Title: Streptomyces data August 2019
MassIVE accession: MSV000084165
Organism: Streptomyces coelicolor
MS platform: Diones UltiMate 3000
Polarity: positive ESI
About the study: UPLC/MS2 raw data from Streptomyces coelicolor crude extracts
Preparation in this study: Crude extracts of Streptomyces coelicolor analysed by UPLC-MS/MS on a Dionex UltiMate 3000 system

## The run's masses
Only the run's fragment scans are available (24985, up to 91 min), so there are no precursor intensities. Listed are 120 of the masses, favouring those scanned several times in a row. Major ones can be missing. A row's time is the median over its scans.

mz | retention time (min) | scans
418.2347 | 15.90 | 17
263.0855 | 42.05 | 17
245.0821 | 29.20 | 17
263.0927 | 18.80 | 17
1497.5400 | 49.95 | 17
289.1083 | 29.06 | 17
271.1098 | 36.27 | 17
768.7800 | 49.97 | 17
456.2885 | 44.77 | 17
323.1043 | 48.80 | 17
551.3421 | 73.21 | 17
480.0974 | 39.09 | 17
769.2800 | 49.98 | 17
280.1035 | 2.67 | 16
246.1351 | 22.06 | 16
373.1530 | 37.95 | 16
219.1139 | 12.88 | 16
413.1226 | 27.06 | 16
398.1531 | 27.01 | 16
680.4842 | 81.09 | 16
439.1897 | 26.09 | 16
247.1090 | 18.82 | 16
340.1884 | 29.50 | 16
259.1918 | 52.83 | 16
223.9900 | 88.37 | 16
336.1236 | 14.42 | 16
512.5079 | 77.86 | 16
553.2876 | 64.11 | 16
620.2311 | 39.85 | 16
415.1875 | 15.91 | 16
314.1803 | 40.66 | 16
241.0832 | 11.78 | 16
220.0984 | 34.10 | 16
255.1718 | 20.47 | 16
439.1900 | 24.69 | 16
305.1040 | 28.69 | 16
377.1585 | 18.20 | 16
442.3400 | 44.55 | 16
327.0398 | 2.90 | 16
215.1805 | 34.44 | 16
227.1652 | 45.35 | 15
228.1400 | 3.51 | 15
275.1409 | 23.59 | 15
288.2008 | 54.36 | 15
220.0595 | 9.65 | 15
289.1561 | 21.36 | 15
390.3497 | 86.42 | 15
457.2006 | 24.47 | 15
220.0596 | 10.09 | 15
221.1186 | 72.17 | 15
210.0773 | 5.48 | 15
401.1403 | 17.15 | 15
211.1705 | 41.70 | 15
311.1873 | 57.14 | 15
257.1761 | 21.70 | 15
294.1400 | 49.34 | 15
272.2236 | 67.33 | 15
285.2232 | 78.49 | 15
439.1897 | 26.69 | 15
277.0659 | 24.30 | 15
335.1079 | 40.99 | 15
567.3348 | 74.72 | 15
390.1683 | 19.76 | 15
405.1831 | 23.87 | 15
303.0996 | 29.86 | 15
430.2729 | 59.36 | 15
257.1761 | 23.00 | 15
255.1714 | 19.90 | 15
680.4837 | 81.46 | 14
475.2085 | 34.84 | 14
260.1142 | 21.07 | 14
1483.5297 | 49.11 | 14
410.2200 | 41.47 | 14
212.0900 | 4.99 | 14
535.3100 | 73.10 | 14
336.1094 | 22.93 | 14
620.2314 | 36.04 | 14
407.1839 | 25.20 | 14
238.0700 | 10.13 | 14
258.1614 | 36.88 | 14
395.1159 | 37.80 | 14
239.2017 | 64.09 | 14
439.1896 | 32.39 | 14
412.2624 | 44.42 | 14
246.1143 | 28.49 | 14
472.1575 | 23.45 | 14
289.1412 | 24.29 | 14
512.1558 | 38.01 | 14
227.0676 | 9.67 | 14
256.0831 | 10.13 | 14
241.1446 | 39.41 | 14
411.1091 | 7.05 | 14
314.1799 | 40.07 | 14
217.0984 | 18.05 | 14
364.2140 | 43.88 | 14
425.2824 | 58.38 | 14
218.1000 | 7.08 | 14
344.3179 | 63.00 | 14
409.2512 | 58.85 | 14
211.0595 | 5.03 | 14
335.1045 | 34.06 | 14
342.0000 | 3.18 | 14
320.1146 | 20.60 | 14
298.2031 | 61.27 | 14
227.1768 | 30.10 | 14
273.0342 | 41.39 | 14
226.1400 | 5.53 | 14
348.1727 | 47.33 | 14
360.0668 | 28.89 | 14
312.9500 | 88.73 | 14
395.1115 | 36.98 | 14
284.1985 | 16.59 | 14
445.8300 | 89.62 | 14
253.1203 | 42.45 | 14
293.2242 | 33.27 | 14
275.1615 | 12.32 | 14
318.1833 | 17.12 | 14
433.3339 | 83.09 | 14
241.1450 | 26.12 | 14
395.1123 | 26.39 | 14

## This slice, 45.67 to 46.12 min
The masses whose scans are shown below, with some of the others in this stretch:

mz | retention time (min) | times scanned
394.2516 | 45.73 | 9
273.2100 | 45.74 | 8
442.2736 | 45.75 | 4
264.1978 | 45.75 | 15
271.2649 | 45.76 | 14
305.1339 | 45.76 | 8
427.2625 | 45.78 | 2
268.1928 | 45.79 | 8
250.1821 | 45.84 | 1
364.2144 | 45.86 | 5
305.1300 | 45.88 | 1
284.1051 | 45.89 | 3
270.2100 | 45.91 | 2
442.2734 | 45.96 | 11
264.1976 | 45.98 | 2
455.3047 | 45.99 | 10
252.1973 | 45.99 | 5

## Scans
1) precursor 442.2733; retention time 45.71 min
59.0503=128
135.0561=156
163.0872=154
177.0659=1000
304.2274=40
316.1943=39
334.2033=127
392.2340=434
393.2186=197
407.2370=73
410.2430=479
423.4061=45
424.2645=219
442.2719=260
Tentative composition C25H36N3O4+.
Assigned peaks:
- m/z 442.2719 C25H36N3O4+ (precursor)
- m/z 410.2430 C24H32N3O3+ (loss of CH4O)
- m/z 393.2186 C24H29N2O3+
- m/z 392.2340 C24H30N3O2+
- m/z 334.2033 C19H28NO4+
- m/z 177.0659 C9H9N2O2+
- m/z 163.0872 C9H11N2O+
- m/z 135.0561 C7H7N2O+

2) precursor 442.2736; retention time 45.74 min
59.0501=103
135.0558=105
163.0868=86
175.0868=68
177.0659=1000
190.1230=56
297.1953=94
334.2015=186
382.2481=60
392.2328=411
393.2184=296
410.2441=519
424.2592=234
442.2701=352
Tentative composition C25H36N3O4+.
Assigned peaks:
- m/z 442.2701 C25H36N3O4+ (precursor)
- m/z 424.2592 C25H34N3O3+ (loss of H2O)
- m/z 410.2441 C24H32N3O3+ (loss of CH4O)
- m/z 393.2184 C24H29N2O3+
- m/z 392.2328 C24H30N3O2+
- m/z 382.2481 C23H32N3O2+ (loss of C2H4O2)
- m/z 334.2015 C19H28NO4+
- m/z 297.1953 C19H25N2O+
- m/z 190.1230 C12H16NO+
- m/z 177.0659 C9H9N2O2+
- m/z 175.0868 C10H11N2O+
- m/z 163.0868 C9H11N2O+
- m/z 135.0558 C7H7N2O+
- m/z 59.0501 C3H7O+

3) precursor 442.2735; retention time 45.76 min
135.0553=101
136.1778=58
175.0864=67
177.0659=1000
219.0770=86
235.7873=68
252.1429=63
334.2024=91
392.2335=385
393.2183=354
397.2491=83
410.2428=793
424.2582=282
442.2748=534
Tentative formulas, best first: C25H36N3O4+, score 0.15.

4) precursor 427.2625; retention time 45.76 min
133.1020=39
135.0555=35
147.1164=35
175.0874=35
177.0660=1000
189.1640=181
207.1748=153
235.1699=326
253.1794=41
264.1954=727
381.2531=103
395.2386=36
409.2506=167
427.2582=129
Tentative composition C25H35N2O4+.
Assigned peaks:
- m/z 427.2582 C25H35N2O4+ (precursor)
- m/z 409.2506 C25H33N2O3+ (loss of H2O)
- m/z 381.2531 C24H33N2O2+ (loss of CH2O2)
- m/z 264.1954 C16H26NO2+
- m/z 253.1794 C15H25O3+
- m/z 235.1699 C15H23O2+
- m/z 207.1748 C14H23O+
- m/z 189.1640 C14H21+
- m/z 177.0660 C9H9N2O2+

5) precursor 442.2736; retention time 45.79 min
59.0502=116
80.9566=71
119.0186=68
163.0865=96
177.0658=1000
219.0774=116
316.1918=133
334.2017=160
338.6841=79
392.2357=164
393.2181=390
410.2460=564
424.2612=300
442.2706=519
Composition C25H36N3O4+; not identified further. A better scan would help confirm this.
Assigned peaks:
- m/z 442.2706 C25H36N3O4+ (precursor)
- m/z 424.2612 C25H34N3O3+ (loss of H2O)
- m/z 410.2460 C24H32N3O3+ (loss of CH4O)
- m/z 393.2181 C24H29N2O3+
- m/z 392.2357 C24H30N3O2+
- m/z 334.2017 C19H28NO4+
- m/z 316.1918 C19H26NO3+
- m/z 219.0774 C11H11N2O3+
- m/z 177.0658 C9H9N2O2+
- m/z 163.0865 C9H11N2O+
- m/z 59.0502 C3H7O+

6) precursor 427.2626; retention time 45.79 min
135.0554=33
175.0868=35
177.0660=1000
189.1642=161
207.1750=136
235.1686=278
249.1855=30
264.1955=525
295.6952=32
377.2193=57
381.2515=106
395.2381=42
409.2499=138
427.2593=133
Tentative composition C25H35N2O4+.
Assigned peaks:
- m/z 427.2593 C25H35N2O4+ (precursor)
- m/z 409.2499 C25H33N2O3+ (loss of H2O)
- m/z 264.1955 C16H26NO2+
- m/z 235.1686 C15H23O2+
- m/z 207.1750 C14H23O+
- m/z 189.1642 C14H21+
- m/z 177.0660 C9H9N2O2+

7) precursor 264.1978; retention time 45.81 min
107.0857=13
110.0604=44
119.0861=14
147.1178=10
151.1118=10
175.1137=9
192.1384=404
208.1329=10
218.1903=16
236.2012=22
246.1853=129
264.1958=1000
Tentative composition C16H26NO2+.
Assigned peaks:
- m/z 264.1958 C16H26NO2+ (precursor)
- m/z 246.1853 C16H24NO+ (loss of H2O)
- m/z 236.2012 C15H26NO+ (loss of CO)
- m/z 218.1903 C15H24N+ (loss of CH2O2)
- m/z 192.1384 C12H18NO+ (loss of C4H8O)
- m/z 110.0604 C6H8NO+

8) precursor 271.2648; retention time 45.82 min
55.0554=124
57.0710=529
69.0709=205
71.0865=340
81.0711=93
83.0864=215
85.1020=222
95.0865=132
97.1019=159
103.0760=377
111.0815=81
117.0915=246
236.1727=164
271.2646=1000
Ion C17H35O2+, likely [M+H]+ of C17H34O2; structure open. Likely class: Fatty Acyls.
Assigned peaks:
- m/z 271.2646 C17H35O2+ (precursor)
- m/z 117.0915 C6H13O2+
- m/z 111.0815 C7H11O+
- m/z 103.0760 C5H11O2+
- m/z 97.1019 C7H13+
- m/z 95.0865 C7H11+
- m/z 85.1020 C6H13+
- m/z 83.0864 C6H11+
- m/z 81.0711 C6H9+
- m/z 71.0865 C5H11+
- m/z 69.0709 C5H9+
- m/z 57.0710 C4H9+
- m/z 55.0554 C4H7+
Structure candidates for C17H34O2 [M+H]+, most likely first:
- Methyl hexadecanoate, CCCCCCCCCCCCCCCC(=O)OC (0.38)
- other (0.62)

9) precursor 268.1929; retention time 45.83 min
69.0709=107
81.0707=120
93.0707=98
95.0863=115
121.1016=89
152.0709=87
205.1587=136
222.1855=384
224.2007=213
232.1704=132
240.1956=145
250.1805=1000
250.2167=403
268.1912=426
Composition C15H26NO3+; not identified further.
Assigned peaks:
- m/z 268.1912 C15H26NO3+ (precursor)
- m/z 250.1805 C15H24NO2+ (loss of H2O)
- m/z 240.1956 C14H26NO2+ (loss of CO)
- m/z 232.1704 C15H22NO+ (loss of 2 H2O)
- m/z 224.2007 C14H26NO+ (loss of CO2)
- m/z 222.1855 C14H24NO+ (loss of CH2O2)
- m/z 205.1587 C14H21O+ (loss of CH5NO2)
- m/z 152.0709 C8H10NO2+
- m/z 121.1016 C9H13+
- m/z 95.0863 C7H11+
- m/z 93.0707 C7H9+
- m/z 81.0707 C6H9+
- m/z 69.0709 C5H9+

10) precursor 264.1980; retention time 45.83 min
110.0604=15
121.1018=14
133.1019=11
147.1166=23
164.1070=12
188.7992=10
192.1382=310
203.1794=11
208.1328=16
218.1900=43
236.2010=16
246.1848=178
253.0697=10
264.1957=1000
Tentative composition C16H26NO2+.
Assigned peaks:
- m/z 264.1957 C16H26NO2+ (precursor)
- m/z 246.1848 C16H24NO+ (loss of H2O)
- m/z 236.2010 C15H26NO+ (loss of CO)
- m/z 218.1900 C15H24N+ (loss of CH2O2)
- m/z 208.1328 C12H18NO2+ (loss of C4H8)
- m/z 192.1382 C12H18NO+ (loss of C4H8O)
- m/z 147.1166 C11H15+
- m/z 121.1018 C9H13+
- m/z 110.0604 C6H8NO+

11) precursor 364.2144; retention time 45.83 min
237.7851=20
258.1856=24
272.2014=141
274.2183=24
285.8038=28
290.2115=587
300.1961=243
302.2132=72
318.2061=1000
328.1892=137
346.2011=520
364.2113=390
Ion C20H30NO5+, likely [M+H]+ of C20H29NO5; structure open.
Assigned peaks:
- m/z 364.2113 C20H30NO5+ (precursor)
- m/z 346.2011 C20H28NO4+ (loss of H2O)
- m/z 318.2061 C19H28NO3+ (loss of CH2O2)
- m/z 302.2132 C19H28NO2+ (loss of CH2O3)
- m/z 300.1961 C19H26NO2+ (loss of CH2O2 + H2O)
- m/z 290.2115 C18H28NO2+ (loss of C2H2O3)
- m/z 272.2014 C18H26NO+ (loss of C2H4O4)
Structure candidates for C20H29NO5 [M+H]+, most likely first:
- CCCCCCCCCCCC1=C(O)C(=O)C2=C(NC(C(=O)O)C2)C1=O (in silico) (0.16)
- other (0.84)

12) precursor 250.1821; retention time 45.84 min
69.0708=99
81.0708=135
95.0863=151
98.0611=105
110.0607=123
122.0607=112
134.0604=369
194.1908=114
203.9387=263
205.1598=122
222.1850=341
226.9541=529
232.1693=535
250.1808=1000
Composition C15H24NO2+; not identified further.
Assigned peaks:
- m/z 250.1808 C15H24NO2+ (precursor)
- m/z 232.1693 C15H22NO+ (loss of H2O)
- m/z 222.1850 C14H24NO+ (loss of CO)
- m/z 205.1598 C14H21O+ (loss of CH3NO)
- m/z 194.1908 C13H24N+ (loss of C2O2)
- m/z 134.0604 C8H8NO+
- m/z 122.0607 C7H8NO+
- m/z 110.0607 C6H8NO+
- m/z 98.0611 C5H8NO+
- m/z 95.0863 C7H11+
- m/z 81.0708 C6H9+
- m/z 69.0708 C5H9+

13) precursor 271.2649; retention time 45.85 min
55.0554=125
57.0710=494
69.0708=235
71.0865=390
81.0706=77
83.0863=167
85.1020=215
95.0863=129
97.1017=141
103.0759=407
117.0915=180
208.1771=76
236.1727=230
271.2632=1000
Ion C17H35O2+, likely [M+H]+ of C17H34O2; structure open. Likely class: Fatty Acyls.
Assigned peaks:
- m/z 271.2632 C17H35O2+ (precursor)
- m/z 117.0915 C6H13O2+
- m/z 103.0759 C5H11O2+
- m/z 97.1017 C7H13+
- m/z 95.0863 C7H11+
- m/z 85.1020 C6H13+
- m/z 83.0863 C6H11+
- m/z 81.0706 C6H9+
- m/z 71.0865 C5H11+
- m/z 69.0708 C5H9+
- m/z 57.0710 C4H9+
- m/z 55.0554 C4H7+
Structure candidates for C17H34O2 [M+H]+, most likely first:
- Methyl hexadecanoate, CCCCCCCCCCCCCCCC(=O)OC (0.37)
- other (0.63)

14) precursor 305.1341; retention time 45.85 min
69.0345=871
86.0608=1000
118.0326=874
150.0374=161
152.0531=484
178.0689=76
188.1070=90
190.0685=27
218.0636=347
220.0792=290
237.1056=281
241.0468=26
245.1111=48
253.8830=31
Composition C16H21N2O2S+; not identified further.
Assigned peaks:
- m/z 245.1111 C14H17N2S+ (loss of C2H4O2)
- m/z 237.1056 C12H17N2OS+ (loss of C4H4O)
- m/z 220.0792 C12H14NOS+ (loss of C4H7NO)
- m/z 218.0636 C12H12NOS+ (loss of C4H9NO)
- m/z 188.1070 C12H14NO+
- m/z 178.0689 C10H12NS+
- m/z 152.0531 C8H10NS+
- m/z 150.0374 C8H8NS+
- m/z 118.0326 C4H8NOS+
- m/z 86.0608 C4H8NO+
- m/z 69.0345 C4H5O+

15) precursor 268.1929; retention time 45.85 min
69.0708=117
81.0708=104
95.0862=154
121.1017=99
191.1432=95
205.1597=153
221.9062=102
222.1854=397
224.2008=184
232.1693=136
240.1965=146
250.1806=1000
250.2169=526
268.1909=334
Composition C15H26NO3+; not identified further.
Assigned peaks:
- m/z 268.1909 C15H26NO3+ (precursor)
- m/z 250.1806 C15H24NO2+ (loss of H2O)
- m/z 240.1965 C14H26NO2+ (loss of CO)
- m/z 232.1693 C15H22NO+ (loss of 2 H2O)
- m/z 224.2008 C14H26NO+ (loss of CO2)
- m/z 222.1854 C14H24NO+ (loss of CH2O2)
- m/z 205.1597 C14H21O+ (loss of CH5NO2)
- m/z 191.1432 C13H19O+ (loss of C2H7NO2)
- m/z 121.1017 C9H13+
- m/z 95.0862 C7H11+
- m/z 81.0708 C6H9+
- m/z 69.0708 C5H9+

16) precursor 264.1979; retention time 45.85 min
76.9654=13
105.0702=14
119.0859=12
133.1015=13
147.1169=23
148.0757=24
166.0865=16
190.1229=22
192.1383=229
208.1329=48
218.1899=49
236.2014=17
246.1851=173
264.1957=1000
Composition C16H26NO2+; not identified further.
Assigned peaks:
- m/z 264.1957 C16H26NO2+ (precursor)
- m/z 246.1851 C16H24NO+ (loss of H2O)
- m/z 236.2014 C15H26NO+ (loss of CO)
- m/z 218.1899 C15H24N+ (loss of CH2O2)
- m/z 208.1329 C12H18NO2+ (loss of C4H8)
- m/z 192.1383 C12H18NO+ (loss of C4H8O)
- m/z 190.1229 C12H16NO+ (loss of C4H10O)
- m/z 166.0865 C9H12NO2+ (loss of C7H14)
- m/z 148.0757 C9H10NO+
- m/z 147.1169 C11H15+
- m/z 133.1015 C10H13+
- m/z 119.0859 C9H11+
- m/z 105.0702 C8H9+

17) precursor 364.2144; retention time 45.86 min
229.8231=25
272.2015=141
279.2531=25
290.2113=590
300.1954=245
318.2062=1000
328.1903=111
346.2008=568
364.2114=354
Ion C20H30NO5+, likely [M+H]+ of C20H29NO5; structure open.
Assigned peaks:
- m/z 364.2114 C20H30NO5+ (precursor)
- m/z 346.2008 C20H28NO4+ (loss of H2O)
- m/z 328.1903 C20H26NO3+ (loss of 2 H2O)
- m/z 318.2062 C19H28NO3+ (loss of CH2O2)
- m/z 300.1954 C19H26NO2+ (loss of CH2O2 + H2O)
- m/z 290.2113 C18H28NO2+ (loss of C2H2O3)
- m/z 272.2015 C18H26NO+ (loss of C2H4O4)
Structure candidates for C20H29NO5 [M+H]+, most likely first:
- CCCCCCCCCCCC1=C(O)C(=O)C2=C(NC(C(=O)O)C2)C1=O (in silico) (0.16)
- other (0.84)

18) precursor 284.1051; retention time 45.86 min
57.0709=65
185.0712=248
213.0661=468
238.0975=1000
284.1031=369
Ion C15H14N3O3+, likely [M+H]+ of C15H13N3O3; structure open.
Assigned peaks:
- m/z 284.1031 C15H14N3O3+ (precursor)
- m/z 238.0975 C14H12N3O+ (loss of CH2O2)
- m/z 213.0661 C12H9N2O2+ (loss of C3H5NO)
- m/z 185.0712 C11H9N2O+ (loss of C4H5NO2)
Structure candidates for C15H13N3O3 [M+H]+, most likely first:
- 2-(9H-pyrido[3,4-b]indole-3-carbonylamino)propanoic acid, CC(NC(=O)c1cc2c(cn1)[nH]c1ccccc12)C(=O)O (0.29)
- CC(NC(=O)c1nccc2c1[nH]c1ccccc12)C(=O)O (in silico) (0.15)
- other (0.56)

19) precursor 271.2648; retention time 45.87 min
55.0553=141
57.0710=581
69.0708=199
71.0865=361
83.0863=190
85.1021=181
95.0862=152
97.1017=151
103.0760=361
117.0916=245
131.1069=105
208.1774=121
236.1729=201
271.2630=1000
Ion C17H35O2+, likely [M+H]+ of C17H34O2; structure open. Likely class: Fatty Acyls.
Assigned peaks:
- m/z 271.2630 C17H35O2+ (precursor)
- m/z 131.1069 C7H15O2+
- m/z 117.0916 C6H13O2+
- m/z 103.0760 C5H11O2+
- m/z 97.1017 C7H13+
- m/z 95.0862 C7H11+
- m/z 85.1021 C6H13+
- m/z 83.0863 C6H11+
- m/z 71.0865 C5H11+
- m/z 69.0708 C5H9+
- m/z 57.0710 C4H9+
- m/z 55.0553 C4H7+
Structure candidates for C17H34O2 [M+H]+, most likely first:
- Methyl hexadecanoate, CCCCCCCCCCCCCCCC(=O)OC (0.37)
- other (0.63)

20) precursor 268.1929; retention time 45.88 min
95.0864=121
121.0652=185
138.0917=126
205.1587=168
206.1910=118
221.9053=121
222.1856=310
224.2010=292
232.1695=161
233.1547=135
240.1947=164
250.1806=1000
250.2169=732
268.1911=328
Composition C15H26NO3+; not identified further.
Assigned peaks:
- m/z 268.1911 C15H26NO3+ (precursor)
- m/z 250.1806 C15H24NO2+ (loss of H2O)
- m/z 233.1547 C15H21O2+ (loss of H2O + NH3)
- m/z 232.1695 C15H22NO+ (loss of 2 H2O)
- m/z 224.2010 C14H26NO+ (loss of CO2)
- m/z 222.1856 C14H24NO+ (loss of CH2O2)
- m/z 206.1910 C14H24N+ (loss of CH2O3)
- m/z 205.1587 C14H21O+ (loss of CH5NO2)
- m/z 138.0917 C8H12NO+
- m/z 121.0652 C8H9O+
- m/z 95.0864 C7H11+

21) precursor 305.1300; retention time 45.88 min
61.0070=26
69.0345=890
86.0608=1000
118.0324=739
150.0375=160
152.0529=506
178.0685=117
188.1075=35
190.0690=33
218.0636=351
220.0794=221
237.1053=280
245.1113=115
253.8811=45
Small ions: 86.0608 C4H8NO+, 69.0345 C4H5O+.

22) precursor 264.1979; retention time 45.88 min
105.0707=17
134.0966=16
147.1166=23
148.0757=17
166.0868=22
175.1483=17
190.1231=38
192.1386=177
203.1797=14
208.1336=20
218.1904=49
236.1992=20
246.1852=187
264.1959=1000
Ion C16H26NO2+, likely [M+H]+ of C16H25NO2; structure open.
Assigned peaks:
- m/z 264.1959 C16H26NO2+ (precursor)
- m/z 246.1852 C16H24NO+ (loss of H2O)
- m/z 218.1904 C15H24N+ (loss of CH2O2)
- m/z 208.1336 C12H18NO2+ (loss of C4H8)
- m/z 203.1797 C15H23+ (loss of CH3NO2)
- m/z 192.1386 C12H18NO+ (loss of C4H8O)
- m/z 190.1231 C12H16NO+ (loss of C4H10O)
- m/z 175.1483 C13H19+ (loss of C3H7NO2)
- m/z 166.0868 C9H12NO2+ (loss of C7H14)
- m/z 148.0757 C9H10NO+
- m/z 147.1166 C11H15+
- m/z 134.0966 C9H12N+
- m/z 105.0707 C8H9+

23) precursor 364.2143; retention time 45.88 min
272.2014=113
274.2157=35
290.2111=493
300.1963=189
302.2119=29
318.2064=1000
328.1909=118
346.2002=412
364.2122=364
Ion C20H30NO5+, likely [M+H]+ of C20H29NO5; structure open.
Assigned peaks:
- m/z 364.2122 C20H30NO5+ (precursor)
- m/z 346.2002 C20H28NO4+ (loss of H2O)
- m/z 328.1909 C20H26NO3+ (loss of 2 H2O)
- m/z 318.2064 C19H28NO3+ (loss of CH2O2)
- m/z 300.1963 C19H26NO2+ (loss of CH2O2 + H2O)
- m/z 290.2111 C18H28NO2+ (loss of C2H2O3)
- m/z 272.2014 C18H26NO+ (loss of C2H4O4)
Structure candidates for C20H29NO5 [M+H]+, most likely first:
- CCCCCCCCCCCC1=C(O)C(=O)C2=C(NC(C(=O)O)C2)C1=O (in silico) (0.16)
- other (0.84)

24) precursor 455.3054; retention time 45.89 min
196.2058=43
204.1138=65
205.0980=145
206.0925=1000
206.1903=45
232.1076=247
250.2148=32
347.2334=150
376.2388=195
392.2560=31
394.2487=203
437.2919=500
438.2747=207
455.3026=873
Composition C26H39N4O3+; not identified further.
Assigned peaks:
- m/z 455.3026 C26H39N4O3+ (precursor)
- m/z 438.2747 C26H36N3O3+ (loss of NH3)
- m/z 437.2919 C26H37N4O2+ (loss of H2O)
- m/z 394.2487 C24H32N3O2+ (loss of C2H7NO)
- m/z 376.2388 C24H30N3O+
- m/z 347.2334 C20H31N2O3+
- m/z 232.1076 C12H14N3O2+
- m/z 206.1903 C14H24N+
- m/z 206.0925 C10H12N3O2+
- m/z 205.0980 C11H13N2O2+
- m/z 204.1138 C11H14N3O+
- m/z 196.2058 C13H26N+

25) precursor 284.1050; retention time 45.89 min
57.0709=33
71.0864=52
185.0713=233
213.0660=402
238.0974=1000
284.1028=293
Ion C15H14N3O3+, likely [M+H]+ of C15H13N3O3; structure open.
Assigned peaks:
- m/z 284.1028 C15H14N3O3+ (precursor)
- m/z 238.0974 C14H12N3O+ (loss of CH2O2)
- m/z 213.0660 C12H9N2O2+ (loss of C3H5NO)
- m/z 185.0713 C11H9N2O+ (loss of C4H5NO2)
Structure candidates for C15H13N3O3 [M+H]+, most likely first:
- 2-(9H-pyrido[3,4-b]indole-3-carbonylamino)propanoic acid, CC(NC(=O)c1cc2c(cn1)[nH]c1ccccc12)C(=O)O (0.29)
- CC(NC(=O)c1nccc2c1[nH]c1ccccc12)C(=O)O (in silico) (0.15)
- other (0.56)

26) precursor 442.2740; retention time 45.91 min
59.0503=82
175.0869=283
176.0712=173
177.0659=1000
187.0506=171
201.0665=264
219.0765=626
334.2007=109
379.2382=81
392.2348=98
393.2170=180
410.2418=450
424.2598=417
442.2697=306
Tentative composition C25H36N3O4+.
Assigned peaks:
- m/z 442.2697 C25H36N3O4+ (precursor)
- m/z 424.2598 C25H34N3O3+ (loss of H2O)
- m/z 393.2170 C24H29N2O3+
- m/z 392.2348 C24H30N3O2+
- m/z 379.2382 C24H31N2O2+ (loss of CH5NO2)
- m/z 334.2007 C19H28NO4+
- m/z 219.0765 C11H11N2O3+
- m/z 201.0665 C11H9N2O2+
- m/z 187.0506 C10H7N2O2+
- m/z 177.0659 C9H9N2O2+
- m/z 176.0712 C10H10NO2+
- m/z 175.0869 C10H11N2O+
- m/z 59.0503 C3H7O+

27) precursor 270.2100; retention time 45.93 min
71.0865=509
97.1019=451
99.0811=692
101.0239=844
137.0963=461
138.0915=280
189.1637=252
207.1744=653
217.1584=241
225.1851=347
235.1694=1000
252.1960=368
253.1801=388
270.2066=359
Tentative composition C15H28NO3+.
Assigned peaks:
- m/z 270.2066 C15H28NO3+ (precursor)
- m/z 253.1801 C15H25O3+ (loss of NH3)
- m/z 252.1960 C15H26NO2+ (loss of H2O)
- m/z 235.1694 C15H23O2+ (loss of H2O + NH3)
- m/z 225.1851 C14H25O2+ (loss of CH3NO)
- m/z 217.1584 C15H21O+ (loss of 2 H2O + NH3)
- m/z 207.1744 C14H23O+ (loss of CH5NO2)
- m/z 189.1637 C14H21+
- m/z 138.0915 C8H12NO+
- m/z 137.0963 C9H13O+
- m/z 101.0239 C4H5O3+
- m/z 99.0811 C6H11O+
- m/z 97.1019 C7H13+
- m/z 71.0865 C5H11+

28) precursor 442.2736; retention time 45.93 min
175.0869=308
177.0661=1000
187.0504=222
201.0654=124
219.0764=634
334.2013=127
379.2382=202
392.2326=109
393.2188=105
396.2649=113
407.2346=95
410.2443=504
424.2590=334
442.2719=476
Tentative composition C25H36N3O4+.
Assigned peaks:
- m/z 442.2719 C25H36N3O4+ (precursor)
- m/z 424.2590 C25H34N3O3+ (loss of H2O)
- m/z 410.2443 C24H32N3O3+ (loss of CH4O)
- m/z 407.2346 C25H31N2O3+ (loss of H2O + NH3)
- m/z 396.2649 C24H34N3O2+ (loss of CH2O2)
- m/z 393.2188 C24H29N2O3+
- m/z 392.2326 C24H30N3O2+
- m/z 379.2382 C24H31N2O2+ (loss of CH5NO2)
- m/z 334.2013 C19H28NO4+
- m/z 219.0764 C11H11N2O3+
- m/z 201.0654 C11H9N2O2+
- m/z 187.0504 C10H7N2O2+
- m/z 177.0661 C9H9N2O2+
- m/z 175.0869 C10H11N2O+

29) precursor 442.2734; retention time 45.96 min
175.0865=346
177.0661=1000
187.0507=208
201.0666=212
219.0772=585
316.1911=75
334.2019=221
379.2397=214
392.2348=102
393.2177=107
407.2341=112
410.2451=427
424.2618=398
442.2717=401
Tentative composition C25H36N3O4+.
Assigned peaks:
- m/z 442.2717 C25H36N3O4+ (precursor)
- m/z 424.2618 C25H34N3O3+ (loss of H2O)
- m/z 410.2451 C24H32N3O3+ (loss of CH4O)
- m/z 407.2341 C25H31N2O3+ (loss of H2O + NH3)
- m/z 393.2177 C24H29N2O3+
- m/z 392.2348 C24H30N3O2+
- m/z 379.2397 C24H31N2O2+ (loss of CH5NO2)
- m/z 334.2019 C19H28NO4+
- m/z 316.1911 C19H26NO3+
- m/z 219.0772 C11H11N2O3+
- m/z 201.0666 C11H9N2O2+
- m/z 187.0507 C10H7N2O2+
- m/z 177.0661 C9H9N2O2+
- m/z 175.0865 C10H11N2O+

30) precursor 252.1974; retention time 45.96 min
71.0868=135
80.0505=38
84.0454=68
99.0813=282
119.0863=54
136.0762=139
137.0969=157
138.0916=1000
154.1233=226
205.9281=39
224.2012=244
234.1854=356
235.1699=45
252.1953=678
Composition C15H26NO2+; not identified further.
Assigned peaks:
- m/z 252.1953 C15H26NO2+ (precursor)
- m/z 235.1699 C15H23O2+ (loss of NH3)
- m/z 234.1854 C15H24NO+ (loss of H2O)
- m/z 224.2012 C14H26NO+ (loss of CO)
- m/z 154.1233 C9H16NO+ (loss of C6H10O)
- m/z 138.0916 C8H12NO+
- m/z 137.0969 C9H13O+
- m/z 136.0762 C8H10NO+
- m/z 119.0863 C9H11+
- m/z 99.0813 C6H11O+
- m/z 84.0454 C4H6NO+

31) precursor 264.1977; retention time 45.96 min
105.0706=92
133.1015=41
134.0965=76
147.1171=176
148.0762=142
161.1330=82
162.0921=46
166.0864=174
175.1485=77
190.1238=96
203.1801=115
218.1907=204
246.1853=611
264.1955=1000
Ion C16H26NO2+, likely [M+H]+ of C16H25NO2; structure open.
Assigned peaks:
- m/z 264.1955 C16H26NO2+ (precursor)
- m/z 246.1853 C16H24NO+ (loss of H2O)
- m/z 218.1907 C15H24N+ (loss of CH2O2)
- m/z 203.1801 C15H23+ (loss of CH3NO2)
- m/z 190.1238 C12H16NO+ (loss of C4H10O)
- m/z 175.1485 C13H19+ (loss of C3H7NO2)
- m/z 166.0864 C9H12NO2+ (loss of C7H14)
- m/z 162.0921 C10H12NO+
- m/z 161.1330 C12H17+
- m/z 148.0762 C9H10NO+
- m/z 147.1171 C11H15+
- m/z 134.0965 C9H12N+
- m/z 133.1015 C10H13+
- m/z 105.0706 C8H9+

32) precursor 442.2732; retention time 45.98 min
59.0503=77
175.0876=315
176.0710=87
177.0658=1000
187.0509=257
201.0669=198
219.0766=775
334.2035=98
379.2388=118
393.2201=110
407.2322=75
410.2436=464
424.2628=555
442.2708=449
Tentative composition C25H36N3O4+.
Assigned peaks:
- m/z 442.2708 C25H36N3O4+ (precursor)
- m/z 424.2628 C25H34N3O3+ (loss of H2O)
- m/z 410.2436 C24H32N3O3+ (loss of CH4O)
- m/z 407.2322 C25H31N2O3+ (loss of H2O + NH3)
- m/z 393.2201 C24H29N2O3+
- m/z 379.2388 C24H31N2O2+ (loss of CH5NO2)
- m/z 334.2035 C19H28NO4+
- m/z 219.0766 C11H11N2O3+
- m/z 201.0669 C11H9N2O2+
- m/z 187.0509 C10H7N2O2+
- m/z 177.0658 C9H9N2O2+
- m/z 176.0710 C10H10NO2+
- m/z 175.0876 C10H11N2O+

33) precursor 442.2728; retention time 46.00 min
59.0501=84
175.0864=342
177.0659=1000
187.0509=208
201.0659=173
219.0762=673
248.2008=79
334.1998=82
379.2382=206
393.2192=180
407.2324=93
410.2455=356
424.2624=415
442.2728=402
Tentative composition C25H36N3O4+.
Assigned peaks:
- m/z 442.2728 C25H36N3O4+ (precursor)
- m/z 424.2624 C25H34N3O3+ (loss of H2O)
- m/z 410.2455 C24H32N3O3+ (loss of CH4O)
- m/z 407.2324 C25H31N2O3+ (loss of H2O + NH3)
- m/z 393.2192 C24H29N2O3+
- m/z 379.2382 C24H31N2O2+ (loss of CH5NO2)
- m/z 248.2008 C16H26NO+
- m/z 219.0762 C11H11N2O3+
- m/z 201.0659 C11H9N2O2+
- m/z 187.0509 C10H7N2O2+
- m/z 177.0659 C9H9N2O2+
- m/z 175.0864 C10H11N2O+
- m/z 59.0501 C3H7O+

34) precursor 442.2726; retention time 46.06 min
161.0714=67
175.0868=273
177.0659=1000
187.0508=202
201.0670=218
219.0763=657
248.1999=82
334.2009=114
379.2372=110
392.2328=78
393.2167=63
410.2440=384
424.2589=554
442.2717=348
Tentative composition C25H36N3O4+.
Assigned peaks:
- m/z 442.2717 C25H36N3O4+ (precursor)
- m/z 424.2589 C25H34N3O3+ (loss of H2O)
- m/z 410.2440 C24H32N3O3+ (loss of CH4O)
- m/z 393.2167 C24H29N2O3+
- m/z 392.2328 C24H30N3O2+
- m/z 379.2372 C24H31N2O2+ (loss of CH5NO2)
- m/z 334.2009 C19H28NO4+
- m/z 219.0763 C11H11N2O3+
- m/z 201.0670 C11H9N2O2+
- m/z 187.0508 C10H7N2O2+
- m/z 177.0659 C9H9N2O2+
- m/z 175.0868 C10H11N2O+
- m/z 161.0714 C9H9N2O+

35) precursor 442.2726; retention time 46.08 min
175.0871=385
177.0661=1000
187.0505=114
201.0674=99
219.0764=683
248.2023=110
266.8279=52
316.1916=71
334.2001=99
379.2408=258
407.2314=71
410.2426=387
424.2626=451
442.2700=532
Tentative composition C25H36N3O4+.
Assigned peaks:
- m/z 442.2700 C25H36N3O4+ (precursor)
- m/z 424.2626 C25H34N3O3+ (loss of H2O)
- m/z 410.2426 C24H32N3O3+ (loss of CH4O)
- m/z 379.2408 C24H31N2O2+ (loss of CH5NO2)
- m/z 316.1916 C19H26NO3+
- m/z 248.2023 C16H26NO+
- m/z 219.0764 C11H11N2O3+
- m/z 201.0674 C11H9N2O2+
- m/z 187.0505 C10H7N2O2+
- m/z 177.0661 C9H9N2O2+
- m/z 175.0871 C10H11N2O+

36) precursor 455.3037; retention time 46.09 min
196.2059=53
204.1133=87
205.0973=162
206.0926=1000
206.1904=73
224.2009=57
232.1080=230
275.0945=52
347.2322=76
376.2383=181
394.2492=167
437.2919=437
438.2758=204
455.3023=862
Composition C26H39N4O3+; not identified further.
Assigned peaks:
- m/z 455.3023 C26H39N4O3+ (precursor)
- m/z 438.2758 C26H36N3O3+ (loss of NH3)
- m/z 437.2919 C26H37N4O2+ (loss of H2O)
- m/z 394.2492 C24H32N3O2+ (loss of C2H7NO)
- m/z 376.2383 C24H30N3O+
- m/z 347.2322 C20H31N2O3+
- m/z 232.1080 C12H14N3O2+
- m/z 224.2009 C14H26NO+
- m/z 206.1904 C14H24N+
- m/z 206.0926 C10H12N3O2+
- m/z 205.0973 C11H13N2O2+
- m/z 204.1133 C11H14N3O+
- m/z 196.2059 C13H26N+

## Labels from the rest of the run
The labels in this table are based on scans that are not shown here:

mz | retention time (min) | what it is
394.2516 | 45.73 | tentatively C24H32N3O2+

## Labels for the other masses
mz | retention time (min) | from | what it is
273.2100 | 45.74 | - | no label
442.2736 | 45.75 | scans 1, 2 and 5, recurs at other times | tentatively C25H36N3O4+ (perhaps background, or a peak's tail)
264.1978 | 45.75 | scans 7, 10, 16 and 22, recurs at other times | probably C16H25NO2 [M+H]+ (perhaps background, or a peak's tail)
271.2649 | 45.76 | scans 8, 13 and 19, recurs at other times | probably C17H34O2 [M+H]+ (perhaps background, or a peak's tail)
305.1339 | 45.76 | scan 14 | C16H21N2O2S+
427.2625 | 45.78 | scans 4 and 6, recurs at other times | tentatively C25H35N2O4+ (perhaps background, or a peak's tail)
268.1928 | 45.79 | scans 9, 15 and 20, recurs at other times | C15H26NO3+ (perhaps background, or a peak's tail)
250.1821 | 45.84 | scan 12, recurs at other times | C15H24NO2+ (perhaps background, or a peak's tail)
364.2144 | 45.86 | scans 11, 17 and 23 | probably C20H29NO5 [M+H]+
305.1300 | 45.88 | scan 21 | no label
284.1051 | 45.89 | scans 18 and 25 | probably C15H13N3O3 [M+H]+
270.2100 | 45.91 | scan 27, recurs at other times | tentatively C15H28NO3+ (perhaps background, or a peak's tail)
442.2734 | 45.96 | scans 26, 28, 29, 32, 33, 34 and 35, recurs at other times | tentatively C25H36N3O4+ (perhaps background, or a peak's tail)
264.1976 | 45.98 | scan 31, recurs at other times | probably C16H25NO2 [M+H]+ (perhaps background, or a peak's tail)
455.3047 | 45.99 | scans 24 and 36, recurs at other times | C26H39N4O3+ (perhaps background, or a peak's tail)
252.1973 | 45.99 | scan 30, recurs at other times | C15H26NO2+ (perhaps background, or a peak's tail)